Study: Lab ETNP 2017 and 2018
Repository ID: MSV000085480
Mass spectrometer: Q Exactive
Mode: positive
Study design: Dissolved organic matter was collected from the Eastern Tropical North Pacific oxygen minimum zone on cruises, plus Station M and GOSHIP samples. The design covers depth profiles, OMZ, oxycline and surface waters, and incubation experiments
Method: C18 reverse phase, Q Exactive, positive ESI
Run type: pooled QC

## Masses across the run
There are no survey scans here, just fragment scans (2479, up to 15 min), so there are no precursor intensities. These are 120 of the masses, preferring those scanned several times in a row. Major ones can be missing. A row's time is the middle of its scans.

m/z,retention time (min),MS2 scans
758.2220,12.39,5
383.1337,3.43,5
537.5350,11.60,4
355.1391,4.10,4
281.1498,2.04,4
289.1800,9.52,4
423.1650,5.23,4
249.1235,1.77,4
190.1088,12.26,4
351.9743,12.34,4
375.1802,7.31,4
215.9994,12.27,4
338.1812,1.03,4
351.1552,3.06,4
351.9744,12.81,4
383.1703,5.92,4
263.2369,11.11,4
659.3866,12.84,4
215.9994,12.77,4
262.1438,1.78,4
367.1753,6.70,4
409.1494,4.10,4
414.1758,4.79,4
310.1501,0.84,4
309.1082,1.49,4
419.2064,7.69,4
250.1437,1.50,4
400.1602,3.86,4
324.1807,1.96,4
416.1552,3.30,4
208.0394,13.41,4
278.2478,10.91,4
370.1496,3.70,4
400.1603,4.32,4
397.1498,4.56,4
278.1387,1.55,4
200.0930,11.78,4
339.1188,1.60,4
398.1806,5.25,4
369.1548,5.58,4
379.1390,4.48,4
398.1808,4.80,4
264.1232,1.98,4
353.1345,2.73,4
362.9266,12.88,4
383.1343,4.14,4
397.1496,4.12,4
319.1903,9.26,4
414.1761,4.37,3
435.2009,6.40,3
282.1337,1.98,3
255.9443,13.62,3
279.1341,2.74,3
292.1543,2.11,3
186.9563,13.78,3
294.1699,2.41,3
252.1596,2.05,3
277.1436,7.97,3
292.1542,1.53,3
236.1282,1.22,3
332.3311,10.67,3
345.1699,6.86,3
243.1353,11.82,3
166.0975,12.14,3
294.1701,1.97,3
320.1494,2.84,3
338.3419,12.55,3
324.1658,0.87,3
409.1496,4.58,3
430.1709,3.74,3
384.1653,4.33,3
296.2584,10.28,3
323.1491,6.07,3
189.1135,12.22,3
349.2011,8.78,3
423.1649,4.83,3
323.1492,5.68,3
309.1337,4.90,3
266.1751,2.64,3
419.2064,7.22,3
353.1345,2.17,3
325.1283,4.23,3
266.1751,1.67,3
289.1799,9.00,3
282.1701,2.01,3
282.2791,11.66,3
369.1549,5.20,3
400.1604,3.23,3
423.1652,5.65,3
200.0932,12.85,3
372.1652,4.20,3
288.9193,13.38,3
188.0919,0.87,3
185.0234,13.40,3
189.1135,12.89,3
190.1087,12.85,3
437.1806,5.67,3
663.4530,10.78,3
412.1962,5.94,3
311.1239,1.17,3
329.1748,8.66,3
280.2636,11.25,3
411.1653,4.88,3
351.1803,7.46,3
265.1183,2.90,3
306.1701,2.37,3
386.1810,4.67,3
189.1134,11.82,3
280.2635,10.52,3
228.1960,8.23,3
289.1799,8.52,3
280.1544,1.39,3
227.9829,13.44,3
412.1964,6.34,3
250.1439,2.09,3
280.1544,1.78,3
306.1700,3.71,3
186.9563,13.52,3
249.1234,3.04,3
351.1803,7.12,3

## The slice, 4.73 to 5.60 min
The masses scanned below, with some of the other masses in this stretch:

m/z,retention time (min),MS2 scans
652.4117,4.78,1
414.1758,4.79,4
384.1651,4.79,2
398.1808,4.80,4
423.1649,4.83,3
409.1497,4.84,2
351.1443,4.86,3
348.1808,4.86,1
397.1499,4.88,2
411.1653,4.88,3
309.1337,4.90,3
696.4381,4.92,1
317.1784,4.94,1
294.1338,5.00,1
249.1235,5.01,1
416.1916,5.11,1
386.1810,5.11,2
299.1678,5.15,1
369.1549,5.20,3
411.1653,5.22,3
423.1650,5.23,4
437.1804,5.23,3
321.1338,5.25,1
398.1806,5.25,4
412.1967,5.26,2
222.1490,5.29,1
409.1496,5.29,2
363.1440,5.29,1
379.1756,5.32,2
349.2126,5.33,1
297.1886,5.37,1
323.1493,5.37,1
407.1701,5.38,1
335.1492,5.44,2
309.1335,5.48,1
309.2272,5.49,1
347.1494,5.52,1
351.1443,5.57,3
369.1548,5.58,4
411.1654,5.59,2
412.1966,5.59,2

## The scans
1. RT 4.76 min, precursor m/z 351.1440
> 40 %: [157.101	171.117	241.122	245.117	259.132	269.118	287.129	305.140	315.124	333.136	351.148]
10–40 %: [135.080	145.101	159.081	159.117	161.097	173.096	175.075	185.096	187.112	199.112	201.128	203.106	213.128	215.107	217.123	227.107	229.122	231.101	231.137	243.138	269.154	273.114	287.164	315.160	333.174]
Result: Mass differences fit 2 H2O to 315.124, CH2O2 + H2O to 287.129. Fragments with one fitting formula: 171.117 C13H15+, 159.117 C12H15+, 157.101 C12H13+, 145.101 C11H13+, 135.080 C9H11O+. Formula: undetermined. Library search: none.

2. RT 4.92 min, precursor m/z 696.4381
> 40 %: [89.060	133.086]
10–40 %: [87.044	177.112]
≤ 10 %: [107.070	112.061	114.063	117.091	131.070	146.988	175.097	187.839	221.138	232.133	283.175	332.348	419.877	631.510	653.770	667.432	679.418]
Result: Likely HO-PEG15-OH, OCCOCCOCCOCCOCCOCCOCCOCCOCCOCCOCCOCCOCCOCCOCCO (C30H62O16, [M+NH4]+). (p = 0.89). Class: Organooxygen compounds.
Possible structures for C30H62O16 [M+NH4]+ (probability): HO-PEG15-OH, OCCOCCOCCOCCOCCOCCOCCOCCOCCOCCOCCOCCOCCOCCOCCO (89%); other (11%)
Annotated peaks: 177.112 = C8H17O4+; 133.086 = C6H13O3+; 131.070 = C6H11O3+; 89.060 = C4H9O2+; 87.044 = C4H7O2+

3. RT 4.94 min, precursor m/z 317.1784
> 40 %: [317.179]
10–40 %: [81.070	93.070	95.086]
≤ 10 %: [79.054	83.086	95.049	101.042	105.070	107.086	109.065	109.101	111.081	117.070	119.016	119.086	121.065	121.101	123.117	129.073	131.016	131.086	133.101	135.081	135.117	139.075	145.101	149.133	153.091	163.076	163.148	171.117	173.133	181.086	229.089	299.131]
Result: Tentative composition C16H29O4S+. This ion alone may not settle the call. (p = 0.70).
Annotated peaks: 317.179 = C16H29O4S+ precursor; 229.089 = C11H17O3S+; 181.086 = C10H13O3+; 173.133 = C13H17+; 171.117 = C13H15+; 163.148 = C12H19+; 163.076 = C10H11O2+; 153.091 = C9H13O2+; 149.133 = C11H17+; 145.101 = C11H13+; 139.075 = C8H11O2+; 135.117 = C10H15+; 135.081 = C9H11O+; 133.101 = C10H13+; 131.086 = C10H11+; 131.016 = C5H7O2S+; 129.073 = C7H13S+; 123.117 = C9H15+; 121.101 = C9H13+; 121.065 = C8H9O+; 119.086 = C9H11+; 119.016 = C4H7O2S+; 117.070 = C9H9+; 111.081 = C7H11O+; 109.101 = C8H13+; 109.065 = C7H9O+; 107.086 = C8H11+; 105.070 = C8H9+; 101.042 = C5H9S+; 95.086 = C7H11+; 95.049 = C6H7O+; 93.070 = C7H9+; 83.086 = C6H11+; 81.070 = C6H9+; 79.054 = C6H7+

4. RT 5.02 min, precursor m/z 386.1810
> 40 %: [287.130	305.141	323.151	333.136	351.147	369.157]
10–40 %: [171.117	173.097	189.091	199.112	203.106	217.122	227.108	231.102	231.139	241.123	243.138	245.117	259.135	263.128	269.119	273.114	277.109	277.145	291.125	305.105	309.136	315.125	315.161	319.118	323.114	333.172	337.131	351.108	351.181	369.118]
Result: The ion is C18H28NO8+. This scan alone may not settle the call.

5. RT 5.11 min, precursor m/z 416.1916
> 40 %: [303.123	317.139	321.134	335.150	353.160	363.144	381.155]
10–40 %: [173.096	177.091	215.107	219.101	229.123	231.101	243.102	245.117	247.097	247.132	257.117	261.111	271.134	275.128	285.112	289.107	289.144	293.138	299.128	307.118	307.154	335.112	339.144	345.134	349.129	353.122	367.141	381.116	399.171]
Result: C19H30NO9+; most likely C19H26O9 as [M+NH4]+. No structure assigned. (p = 0.90).
Annotated peaks: 381.155 = C19H25O8+; 363.144 = C19H23O7+; 353.160 = C18H25O7+; 349.129 = C18H21O7+; 345.134 = C19H21O6+; 339.144 = C17H23O7+; 335.150 = C18H23O6+; 335.112 = C17H19O7+; 321.134 = C17H21O6+; 317.139 = C18H21O5+; 307.154 = C17H23O5+; 307.118 = C16H19O6+; 303.123 = C17H19O5+; 299.128 = C18H19O4+; 293.138 = C16H21O5+; 289.144 = C17H21O4+; 289.107 = C16H17O5+; 285.112 = C17H17O4+; 275.128 = C16H19O4+; 271.134 = C17H19O3+; 257.117 = C16H17O3+; 247.132 = C15H19O3+; 219.101 = C13H15O3+; 215.107 = C14H15O2+; 177.091 = C11H13O2+; 173.096 = C12H13O+

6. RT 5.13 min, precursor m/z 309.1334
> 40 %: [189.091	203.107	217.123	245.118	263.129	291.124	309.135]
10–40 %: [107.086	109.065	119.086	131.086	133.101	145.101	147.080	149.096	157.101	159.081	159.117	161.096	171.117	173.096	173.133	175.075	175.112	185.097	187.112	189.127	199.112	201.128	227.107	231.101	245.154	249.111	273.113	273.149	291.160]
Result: The ion is C16H21O6+. (p = 1.00).
Annotated peaks: 309.135 = C16H21O6+ precursor; 273.113 = C16H17O4+; 263.129 = C15H19O4+; 245.118 = C15H17O3+; 231.101 = C14H15O3+; 227.107 = C15H15O2+; 217.123 = C14H17O2+; 203.107 = C13H15O2+; 201.128 = C14H17O+; 199.112 = C14H15O+; 189.127 = C13H17O+; 189.091 = C12H13O2+; 187.112 = C13H15O+; 185.097 = C13H13O+; 175.112 = C12H15O+; 175.075 = C11H11O2+; 173.133 = C13H17+; 173.096 = C12H13O+; 171.117 = C13H15+; 161.096 = C11H13O+; 159.117 = C12H15+; 159.081 = C11H11O+; 157.101 = C12H13+; 149.096 = C10H13O+; 147.080 = C10H11O+; 145.101 = C11H13+; 133.101 = C10H13+; 131.086 = C10H11+; 119.086 = C9H11+; 109.065 = C7H9O+; 107.086 = C8H11+

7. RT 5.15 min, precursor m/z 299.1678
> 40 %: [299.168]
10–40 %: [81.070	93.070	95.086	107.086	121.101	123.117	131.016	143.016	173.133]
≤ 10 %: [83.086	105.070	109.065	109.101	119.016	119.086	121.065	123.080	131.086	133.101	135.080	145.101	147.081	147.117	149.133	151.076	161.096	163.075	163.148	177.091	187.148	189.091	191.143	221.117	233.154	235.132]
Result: Tentative composition C16H27O3S+. (p = 0.75).
Annotated peaks: 299.168 = C16H27O3S+ precursor; 233.154 = C15H21O2+; 221.117 = C13H17O3+; 191.143 = C13H19O+; 187.148 = C14H19+; 177.091 = C11H13O2+; 173.133 = C13H17+; 163.148 = C12H19+; 163.075 = C10H11O2+; 161.096 = C11H13O+; 151.076 = C9H11O2+; 149.133 = C11H17+; 147.117 = C11H15+; 147.081 = C10H11O+; 145.101 = C11H13+; 143.016 = C6H7O2S+; 135.080 = C9H11O+; 133.101 = C10H13+; 131.086 = C10H11+; 131.016 = C5H7O2S+; 123.117 = C9H15+; 123.080 = C8H11O+; 121.101 = C9H13+; 121.065 = C8H9O+; 119.086 = C9H11+; 119.016 = C4H7O2S+; 109.101 = C8H13+; 109.065 = C7H9O+; 107.086 = C8H11+; 105.070 = C8H9+; 95.086 = C7H11+; 93.070 = C7H9+; 83.086 = C6H11+; 81.070 = C6H9+

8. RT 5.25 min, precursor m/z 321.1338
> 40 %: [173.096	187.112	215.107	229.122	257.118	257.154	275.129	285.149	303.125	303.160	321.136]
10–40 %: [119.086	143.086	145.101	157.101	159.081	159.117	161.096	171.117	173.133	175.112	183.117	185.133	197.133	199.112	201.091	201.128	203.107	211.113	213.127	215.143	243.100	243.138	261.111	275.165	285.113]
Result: Mass differences fit H2O to 303.125, 2 H2O to 285.113, CH2O2 to 275.129, CH2O2 + H2O to 257.118. Fragments with one fitting formula: 173.133 C13H17+, 171.117 C13H15+, 161.096 C11H13O+, 159.117 C12H15+, 157.101 C12H13+, 145.101 C11H13+, 143.086 C11H11+, 119.086 C9H11+. Formula: undetermined. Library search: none.

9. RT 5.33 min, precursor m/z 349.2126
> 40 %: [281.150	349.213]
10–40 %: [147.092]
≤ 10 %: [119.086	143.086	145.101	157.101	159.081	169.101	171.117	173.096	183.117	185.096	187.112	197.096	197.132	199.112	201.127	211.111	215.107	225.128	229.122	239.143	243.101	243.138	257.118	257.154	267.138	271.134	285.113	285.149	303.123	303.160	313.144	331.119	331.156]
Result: Tentative composition C19H29N2O4+. (p = 0.58).
Annotated peaks: 349.213 = C19H29N2O4+ precursor; 303.160 = C18H23O4+; 285.149 = C18H21O3+; 281.150 = C14H21N2O4+; 147.092 = C9H11N2+

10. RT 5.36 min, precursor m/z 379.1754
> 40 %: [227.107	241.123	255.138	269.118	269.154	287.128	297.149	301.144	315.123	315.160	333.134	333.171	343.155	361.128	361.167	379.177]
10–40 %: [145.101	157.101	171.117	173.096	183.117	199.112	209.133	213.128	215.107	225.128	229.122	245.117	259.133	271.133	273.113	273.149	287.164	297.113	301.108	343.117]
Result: C20H27O7+; most likely C20H26O7 as [M+H]+. No structure assigned. (p = 0.92).
Annotated peaks: 379.177 = C20H27O7+ precursor; 333.134 = C18H21O6+; 315.160 = C19H23O4+; 315.123 = C18H19O5+; 301.144 = C18H21O4+; 301.108 = C17H17O5+; 297.149 = C19H21O3+; 297.113 = C18H17O4+; 287.164 = C18H23O3+; 287.128 = C17H19O4+; 273.149 = C17H21O3+; 273.113 = C16H17O4+; 271.133 = C17H19O3+; 269.154 = C18H21O2+; 269.118 = C17H17O3+; 259.133 = C16H19O3+; 255.138 = C17H19O2+; 245.117 = C15H17O3+; 241.123 = C16H17O2+; 229.122 = C15H17O2+; 227.107 = C15H15O2+; 225.128 = C16H17O+; 215.107 = C14H15O2+; 213.128 = C15H17O+; 209.133 = C16H17+; 199.112 = C14H15O+; 183.117 = C14H15+; 173.096 = C12H13O+; 171.117 = C13H15+; 157.101 = C12H13+; 145.101 = C11H13+

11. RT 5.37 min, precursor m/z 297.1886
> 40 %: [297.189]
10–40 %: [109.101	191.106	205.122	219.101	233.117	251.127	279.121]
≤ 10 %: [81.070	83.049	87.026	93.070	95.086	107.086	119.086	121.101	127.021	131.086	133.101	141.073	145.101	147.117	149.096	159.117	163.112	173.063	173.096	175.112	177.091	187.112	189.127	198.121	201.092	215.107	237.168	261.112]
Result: Tentative composition C16H26NO4+. The selected precursor is its M+1 isotope peak. (p = 0.62)

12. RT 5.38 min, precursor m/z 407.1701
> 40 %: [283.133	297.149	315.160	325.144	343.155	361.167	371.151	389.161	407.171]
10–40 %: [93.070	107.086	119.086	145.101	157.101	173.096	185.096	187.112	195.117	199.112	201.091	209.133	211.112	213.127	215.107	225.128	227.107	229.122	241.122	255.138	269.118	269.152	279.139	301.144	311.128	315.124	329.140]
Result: C21H27O8+; most likely C21H26O8 as [M+H]+. No structure assigned. (p = 0.86).
Annotated peaks: 407.171 = C21H27O8+ precursor; 343.155 = C20H23O5+; 329.140 = C19H21O5+; 325.144 = C20H21O4+; 311.128 = C19H19O4+; 301.144 = C18H21O4+; 297.149 = C19H21O3+; 283.133 = C18H19O3+; 279.139 = C19H19O2+; 269.118 = C17H17O3+; 255.138 = C17H19O2+; 241.122 = C16H17O2+; 229.122 = C15H17O2+; 227.107 = C15H15O2+; 225.128 = C16H17O+; 215.107 = C14H15O2+; 213.127 = C15H17O+; 211.112 = C15H15O+; 209.133 = C16H17+; 201.091 = C13H13O2+; 199.112 = C14H15O+; 195.117 = C15H15+; 187.112 = C13H15O+; 185.096 = C13H13O+; 173.096 = C12H13O+; 157.101 = C12H13+; 145.101 = C11H13+; 119.086 = C9H11+; 107.086 = C8H11+; 93.070 = C7H9+

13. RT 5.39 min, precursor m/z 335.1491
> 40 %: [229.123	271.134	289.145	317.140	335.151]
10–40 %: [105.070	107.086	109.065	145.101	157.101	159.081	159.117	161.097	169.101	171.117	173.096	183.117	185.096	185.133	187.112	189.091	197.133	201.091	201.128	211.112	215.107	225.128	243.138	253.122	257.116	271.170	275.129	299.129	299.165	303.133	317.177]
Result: Mass differences fit 2 H2O to 299.129, CH2O2 to 289.145, CH2O2 + H2O to 271.134, C6H10O5 to 173.096. Fragments with one fitting formula: 171.117 C13H15+, 169.101 C13H13+, 159.117 C12H15+, 157.101 C12H13+, 145.101 C11H13+, 109.065 C7H9O+, 107.086 C8H11+, 105.070 C8H9+. Formula: undetermined. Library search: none.

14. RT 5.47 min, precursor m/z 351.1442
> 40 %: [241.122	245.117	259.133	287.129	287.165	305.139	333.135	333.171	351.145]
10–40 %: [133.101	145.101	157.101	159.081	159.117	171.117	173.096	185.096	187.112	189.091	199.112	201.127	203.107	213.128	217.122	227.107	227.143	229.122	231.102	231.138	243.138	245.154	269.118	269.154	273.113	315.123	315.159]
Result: C18H23O7+; most likely C18H22O7 as [M+H]+. No structure assigned. (p = 0.89).
Annotated peaks: 351.145 = C18H23O7+ precursor; 315.123 = C18H19O5+; 305.139 = C17H21O5+; 287.129 = C17H19O4+; 273.113 = C16H17O4+; 269.118 = C17H17O3+; 259.133 = C16H19O3+; 245.154 = C16H21O2+; 245.117 = C15H17O3+; 243.138 = C16H19O2+; 241.122 = C16H17O2+; 231.138 = C15H19O2+; 231.102 = C14H15O3+; 229.122 = C15H17O2+; 227.143 = C16H19O+; 227.107 = C15H15O2+; 217.122 = C14H17O2+; 213.128 = C15H17O+; 203.107 = C13H15O2+; 201.127 = C14H17O+; 199.112 = C14H15O+; 189.091 = C12H13O2+; 187.112 = C13H15O+; 185.096 = C13H13O+; 173.096 = C12H13O+; 171.117 = C13H15+; 159.117 = C12H15+; 159.081 = C11H11O+; 157.101 = C12H13+; 145.101 = C11H13+; 133.101 = C10H13+

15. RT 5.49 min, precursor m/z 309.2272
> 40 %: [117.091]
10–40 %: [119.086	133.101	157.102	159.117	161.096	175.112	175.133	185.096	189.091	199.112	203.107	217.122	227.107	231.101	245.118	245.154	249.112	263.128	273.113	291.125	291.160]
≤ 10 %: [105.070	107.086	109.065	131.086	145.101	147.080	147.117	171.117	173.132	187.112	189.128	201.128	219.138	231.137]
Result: C15H33O6+; most likely C15H32O6 as [M+H]+. No structure assigned. Some main peaks are unassigned, so the spectrum may be mixed.

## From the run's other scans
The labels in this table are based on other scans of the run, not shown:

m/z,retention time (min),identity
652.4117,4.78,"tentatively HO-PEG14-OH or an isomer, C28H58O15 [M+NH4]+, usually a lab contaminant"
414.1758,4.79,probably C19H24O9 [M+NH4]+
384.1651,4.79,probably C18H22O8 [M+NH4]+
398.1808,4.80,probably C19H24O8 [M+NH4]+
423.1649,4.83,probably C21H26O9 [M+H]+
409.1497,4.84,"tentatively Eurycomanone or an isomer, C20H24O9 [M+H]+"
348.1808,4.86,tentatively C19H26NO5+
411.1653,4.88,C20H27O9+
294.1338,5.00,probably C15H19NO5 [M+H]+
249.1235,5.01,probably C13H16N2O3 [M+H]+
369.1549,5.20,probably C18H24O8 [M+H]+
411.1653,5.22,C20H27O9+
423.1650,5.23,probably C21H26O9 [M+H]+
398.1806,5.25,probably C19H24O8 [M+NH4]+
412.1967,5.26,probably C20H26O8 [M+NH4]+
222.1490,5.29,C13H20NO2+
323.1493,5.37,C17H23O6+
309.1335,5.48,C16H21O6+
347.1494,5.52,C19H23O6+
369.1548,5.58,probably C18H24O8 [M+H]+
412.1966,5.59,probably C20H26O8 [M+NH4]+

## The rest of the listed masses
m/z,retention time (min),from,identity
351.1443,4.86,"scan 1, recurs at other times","unlabelled (perhaps background, or a peak's tail)"
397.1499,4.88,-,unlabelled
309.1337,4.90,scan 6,C16H21O6+
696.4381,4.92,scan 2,"likely HO-PEG15-OH, C30H62O16 [M+NH4]+, usually a lab contaminant"
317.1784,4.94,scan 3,tentatively C16H29O4S+
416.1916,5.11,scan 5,probably C19H26O9 [M+NH4]+
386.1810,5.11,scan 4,probably C18H28NO8+
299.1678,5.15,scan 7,tentatively C16H27O3S+
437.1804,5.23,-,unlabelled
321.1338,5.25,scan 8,unlabelled
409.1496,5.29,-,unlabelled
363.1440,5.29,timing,probably [M+H-H2O]+ of the molecule that gives 398.1806 (C19H24O8)
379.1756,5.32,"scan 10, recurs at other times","probably C20H26O7 [M+H]+ (perhaps background, or a peak's tail)"
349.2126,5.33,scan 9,tentatively C19H29N2O4+
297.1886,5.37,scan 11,perhaps an isotope peak of C16H26NO4+
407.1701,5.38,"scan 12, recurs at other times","probably C21H26O8 [M+H]+ (perhaps background, or a peak's tail)"
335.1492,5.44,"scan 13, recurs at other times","unlabelled (perhaps background, or a peak's tail)"
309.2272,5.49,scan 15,probably C15H32O6 [M+H]+ (the spectrum may be mixed)
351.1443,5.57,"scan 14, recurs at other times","probably C18H22O7 [M+H]+ (perhaps background, or a peak's tail)"
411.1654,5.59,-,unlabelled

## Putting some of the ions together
- At 5.25 min, 2 masses probably come from one molecule, C19H24O8: 398.1806 [M+NH4]+ and 363.1440 [M+H-H2O]+.